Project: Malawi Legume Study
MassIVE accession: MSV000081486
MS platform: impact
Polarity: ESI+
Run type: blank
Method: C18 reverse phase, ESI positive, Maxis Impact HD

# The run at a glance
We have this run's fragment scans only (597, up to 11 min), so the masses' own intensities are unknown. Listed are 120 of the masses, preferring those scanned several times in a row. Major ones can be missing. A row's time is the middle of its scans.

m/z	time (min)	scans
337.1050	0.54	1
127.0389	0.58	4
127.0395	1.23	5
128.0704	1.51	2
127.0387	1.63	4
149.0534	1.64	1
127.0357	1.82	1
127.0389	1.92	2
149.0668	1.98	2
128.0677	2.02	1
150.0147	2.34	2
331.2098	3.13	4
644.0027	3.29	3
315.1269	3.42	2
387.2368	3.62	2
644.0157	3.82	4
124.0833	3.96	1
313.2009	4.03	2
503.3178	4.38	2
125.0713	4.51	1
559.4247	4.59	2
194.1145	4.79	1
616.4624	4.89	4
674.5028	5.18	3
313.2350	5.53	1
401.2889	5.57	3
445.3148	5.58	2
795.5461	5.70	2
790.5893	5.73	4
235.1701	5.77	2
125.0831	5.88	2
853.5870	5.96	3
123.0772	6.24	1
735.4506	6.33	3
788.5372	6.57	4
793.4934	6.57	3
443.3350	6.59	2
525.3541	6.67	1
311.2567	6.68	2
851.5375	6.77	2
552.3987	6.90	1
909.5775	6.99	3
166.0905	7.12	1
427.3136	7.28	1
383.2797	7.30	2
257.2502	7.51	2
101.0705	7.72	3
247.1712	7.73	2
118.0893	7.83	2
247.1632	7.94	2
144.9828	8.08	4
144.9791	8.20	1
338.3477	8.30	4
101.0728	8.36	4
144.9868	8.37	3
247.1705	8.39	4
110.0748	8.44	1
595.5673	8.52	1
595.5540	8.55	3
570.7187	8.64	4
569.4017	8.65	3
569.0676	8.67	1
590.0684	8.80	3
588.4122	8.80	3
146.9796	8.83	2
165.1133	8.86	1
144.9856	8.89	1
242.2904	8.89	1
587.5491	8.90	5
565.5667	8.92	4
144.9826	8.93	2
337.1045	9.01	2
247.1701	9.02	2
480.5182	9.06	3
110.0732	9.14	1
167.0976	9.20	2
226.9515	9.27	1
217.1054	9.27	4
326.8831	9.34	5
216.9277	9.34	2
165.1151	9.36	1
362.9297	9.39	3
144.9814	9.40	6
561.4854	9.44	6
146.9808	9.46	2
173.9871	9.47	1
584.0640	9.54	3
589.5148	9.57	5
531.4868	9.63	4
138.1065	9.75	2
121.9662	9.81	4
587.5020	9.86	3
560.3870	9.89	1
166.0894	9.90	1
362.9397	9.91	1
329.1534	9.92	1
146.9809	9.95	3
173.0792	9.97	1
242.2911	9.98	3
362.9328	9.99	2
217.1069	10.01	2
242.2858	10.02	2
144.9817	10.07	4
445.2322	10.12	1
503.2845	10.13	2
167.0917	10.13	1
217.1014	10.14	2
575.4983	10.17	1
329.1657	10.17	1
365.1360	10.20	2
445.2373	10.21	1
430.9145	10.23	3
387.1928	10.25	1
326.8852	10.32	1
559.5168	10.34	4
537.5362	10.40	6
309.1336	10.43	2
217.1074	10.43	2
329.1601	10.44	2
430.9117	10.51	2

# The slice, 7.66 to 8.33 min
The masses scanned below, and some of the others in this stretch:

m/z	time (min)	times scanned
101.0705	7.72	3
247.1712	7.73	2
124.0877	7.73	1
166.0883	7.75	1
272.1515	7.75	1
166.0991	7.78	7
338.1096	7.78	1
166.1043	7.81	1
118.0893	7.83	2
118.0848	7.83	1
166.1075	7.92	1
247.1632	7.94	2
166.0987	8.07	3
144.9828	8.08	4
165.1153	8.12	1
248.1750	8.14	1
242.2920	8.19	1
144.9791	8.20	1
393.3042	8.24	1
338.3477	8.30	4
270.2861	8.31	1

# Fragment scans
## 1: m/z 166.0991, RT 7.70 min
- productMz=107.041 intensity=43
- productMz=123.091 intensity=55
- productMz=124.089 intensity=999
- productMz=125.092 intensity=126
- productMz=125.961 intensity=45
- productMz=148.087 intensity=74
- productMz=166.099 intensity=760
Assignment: C8H12N3O+; most likely C8H11N3O as [M+H]+. No structure assigned.

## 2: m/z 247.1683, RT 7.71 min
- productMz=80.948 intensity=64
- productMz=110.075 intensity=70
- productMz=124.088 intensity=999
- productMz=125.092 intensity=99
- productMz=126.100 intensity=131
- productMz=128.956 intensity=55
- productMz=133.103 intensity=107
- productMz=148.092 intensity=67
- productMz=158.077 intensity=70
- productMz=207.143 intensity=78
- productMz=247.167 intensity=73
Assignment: Tentative composition C16H23O2+.

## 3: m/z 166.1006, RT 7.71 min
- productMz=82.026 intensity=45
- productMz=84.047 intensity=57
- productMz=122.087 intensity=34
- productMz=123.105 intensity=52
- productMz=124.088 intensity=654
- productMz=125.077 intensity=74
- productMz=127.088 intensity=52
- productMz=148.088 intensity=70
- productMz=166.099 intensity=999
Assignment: C8H12N3O+; most likely C8H11N3O as [M+H]+. No structure assigned.
Assigned peaks: 124.088: C6H10N3+ (C2H2O lost) | 127.088: C6H11N2O+ (C2HN lost) | 148.088: C8H10N3+ (H2O lost) | 166.099: precursor
Ranked candidates for C8H11N3O [M+H]+: CC(=O)Nc1ccc(C)c(N)n1 (in silico), p=0.08 | N-(2,4-diaminophenyl)acetamide, CC(=O)Nc1ccc(N)cc1N, p=0.08 | CC(=O)Nc1nc(N)ccc1C (in silico), p=0.04 | CC(=O)Nc1cc(C)cc(N)n1 (in silico), p=0.04 | none of these, p=0.76

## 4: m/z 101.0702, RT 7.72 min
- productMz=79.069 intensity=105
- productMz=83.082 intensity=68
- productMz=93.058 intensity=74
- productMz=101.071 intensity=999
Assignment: Composition C4H9N2O+; not identified further. A better scan would help confirm this.

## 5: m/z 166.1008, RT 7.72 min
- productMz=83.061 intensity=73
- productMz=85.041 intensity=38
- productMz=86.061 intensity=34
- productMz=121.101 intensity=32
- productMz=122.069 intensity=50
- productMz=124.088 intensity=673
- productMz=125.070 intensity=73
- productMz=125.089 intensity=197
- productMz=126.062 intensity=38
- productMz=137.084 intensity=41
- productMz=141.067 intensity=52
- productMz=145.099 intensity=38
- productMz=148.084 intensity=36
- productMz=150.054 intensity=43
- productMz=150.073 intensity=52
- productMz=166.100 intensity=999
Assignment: Low-mass fragments fit 85.041 C3H5N2O+.

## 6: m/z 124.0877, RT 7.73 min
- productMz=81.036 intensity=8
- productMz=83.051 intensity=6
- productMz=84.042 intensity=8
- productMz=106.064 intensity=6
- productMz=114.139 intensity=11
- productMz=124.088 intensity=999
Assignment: Tentative composition C6H10N3+. A better scan would help confirm this.

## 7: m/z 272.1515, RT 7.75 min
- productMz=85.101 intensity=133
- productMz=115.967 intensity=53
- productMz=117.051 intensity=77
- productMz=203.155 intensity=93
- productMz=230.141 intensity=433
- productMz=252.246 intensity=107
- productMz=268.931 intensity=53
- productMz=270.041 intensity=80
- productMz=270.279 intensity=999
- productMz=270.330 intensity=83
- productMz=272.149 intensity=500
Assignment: Neutral losses: C2H2O to 230.141. Low-mass fragments fit 85.101 C6H13+.

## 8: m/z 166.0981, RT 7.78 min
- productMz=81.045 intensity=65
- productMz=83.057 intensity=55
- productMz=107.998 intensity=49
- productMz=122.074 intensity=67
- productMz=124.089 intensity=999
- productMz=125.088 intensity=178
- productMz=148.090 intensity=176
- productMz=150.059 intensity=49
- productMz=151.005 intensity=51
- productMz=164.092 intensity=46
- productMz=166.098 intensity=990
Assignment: Tentative composition C8H12N3O+. A better scan would help confirm this.

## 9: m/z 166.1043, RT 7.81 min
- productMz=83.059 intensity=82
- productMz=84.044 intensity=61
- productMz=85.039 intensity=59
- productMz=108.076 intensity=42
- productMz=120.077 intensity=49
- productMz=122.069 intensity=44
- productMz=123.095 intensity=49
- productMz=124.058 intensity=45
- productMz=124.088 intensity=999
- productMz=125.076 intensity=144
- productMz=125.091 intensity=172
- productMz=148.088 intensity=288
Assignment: No confident match or formula.

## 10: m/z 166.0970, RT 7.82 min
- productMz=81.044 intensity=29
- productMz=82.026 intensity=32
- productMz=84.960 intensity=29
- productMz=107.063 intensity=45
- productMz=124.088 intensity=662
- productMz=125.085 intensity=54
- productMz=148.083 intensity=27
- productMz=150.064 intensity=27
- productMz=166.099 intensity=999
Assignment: Ranked ion formulas (unconfirmed): C8H12N3O+ 0.78. If right, neutral C8H11N3O, [M+H]+. If C8H12N3O+: assigned ions: 124.088 C6H10N3+, 81.044 C4H5N2+.

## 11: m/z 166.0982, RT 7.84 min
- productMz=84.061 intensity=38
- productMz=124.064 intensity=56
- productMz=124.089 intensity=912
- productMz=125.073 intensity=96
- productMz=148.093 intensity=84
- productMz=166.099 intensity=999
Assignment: C8H12N3O+; most likely C8H11N3O as [M+H]+. No structure assigned.

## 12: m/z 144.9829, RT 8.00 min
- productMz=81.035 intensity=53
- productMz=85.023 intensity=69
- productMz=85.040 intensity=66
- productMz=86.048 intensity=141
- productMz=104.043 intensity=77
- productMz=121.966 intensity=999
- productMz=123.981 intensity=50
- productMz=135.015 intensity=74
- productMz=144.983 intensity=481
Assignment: Tentative composition C5H2N2NaS+. Some main peaks are unassigned, so the spectrum may be mixed.

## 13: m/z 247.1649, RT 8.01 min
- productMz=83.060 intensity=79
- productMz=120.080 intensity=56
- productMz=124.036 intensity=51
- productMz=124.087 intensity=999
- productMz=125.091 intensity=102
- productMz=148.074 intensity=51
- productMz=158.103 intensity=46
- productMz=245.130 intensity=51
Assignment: Possibly a dimer of the ion at 124.087. Low-mass fragments fit 83.060 C4H7N2+. Ranked ion formulas (unconfirmed): C11H23N2O4+ 0.42.

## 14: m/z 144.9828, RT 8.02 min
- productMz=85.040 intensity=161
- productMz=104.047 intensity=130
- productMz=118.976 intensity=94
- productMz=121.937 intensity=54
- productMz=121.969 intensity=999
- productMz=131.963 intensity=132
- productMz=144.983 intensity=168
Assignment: Tentative composition C5H2N2NaS+. A better scan would help confirm this. Some main peaks are unassigned, so the spectrum may be mixed.

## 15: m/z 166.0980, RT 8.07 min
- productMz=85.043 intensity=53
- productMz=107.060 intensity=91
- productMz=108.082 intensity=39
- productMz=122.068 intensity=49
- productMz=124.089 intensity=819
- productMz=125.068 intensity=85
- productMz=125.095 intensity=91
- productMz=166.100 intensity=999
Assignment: Neutral losses: C2H2O to 124.089. Low-mass fragments fit 107.060 C6H7N2+. Ranked ion formulas (unconfirmed): C8H12N3O+ 0.79. If right, neutral C8H11N3O, [M+H]+.

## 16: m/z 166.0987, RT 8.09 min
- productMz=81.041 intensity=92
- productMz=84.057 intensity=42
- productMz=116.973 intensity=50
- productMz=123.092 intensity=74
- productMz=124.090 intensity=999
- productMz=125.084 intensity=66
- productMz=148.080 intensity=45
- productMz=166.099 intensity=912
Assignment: Ranked ion formulas (unconfirmed): C8H12N3O+ 0.66. If right, neutral C8H11N3O, [M+H]+. If C8H12N3O+: assigned ions: 123.092 C7H11N2+, 84.057 C3H6N3+.

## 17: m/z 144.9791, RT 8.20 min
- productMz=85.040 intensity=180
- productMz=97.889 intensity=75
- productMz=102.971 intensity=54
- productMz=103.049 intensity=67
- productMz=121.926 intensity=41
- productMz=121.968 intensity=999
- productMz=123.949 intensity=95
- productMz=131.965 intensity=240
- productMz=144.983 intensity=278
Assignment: Unknown.

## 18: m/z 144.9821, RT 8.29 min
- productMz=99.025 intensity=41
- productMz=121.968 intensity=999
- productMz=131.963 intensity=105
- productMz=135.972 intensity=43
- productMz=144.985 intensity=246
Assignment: Likely inorganic or metal-containing ion.

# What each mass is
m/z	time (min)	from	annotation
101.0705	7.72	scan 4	probably C4H9N2O+
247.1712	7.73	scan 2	tentatively C16H23O2+
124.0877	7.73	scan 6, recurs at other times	tentatively C6H10N3+ (perhaps background, or a peak's tail)
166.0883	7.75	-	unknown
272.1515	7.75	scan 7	unknown
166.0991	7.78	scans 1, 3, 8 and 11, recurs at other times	probably C8H11N3O [M+H]+ (perhaps background, or a peak's tail)
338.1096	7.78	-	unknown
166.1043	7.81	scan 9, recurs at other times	unknown (perhaps background, or a peak's tail)
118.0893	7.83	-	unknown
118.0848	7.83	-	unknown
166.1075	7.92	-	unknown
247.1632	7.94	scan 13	unknown
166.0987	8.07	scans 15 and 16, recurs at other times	unknown (perhaps background, or a peak's tail)
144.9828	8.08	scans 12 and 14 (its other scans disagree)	tentatively C5H2N2NaS+ (the spectrum may be mixed)
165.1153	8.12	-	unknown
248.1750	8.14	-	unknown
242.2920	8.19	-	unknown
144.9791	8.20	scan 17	unknown
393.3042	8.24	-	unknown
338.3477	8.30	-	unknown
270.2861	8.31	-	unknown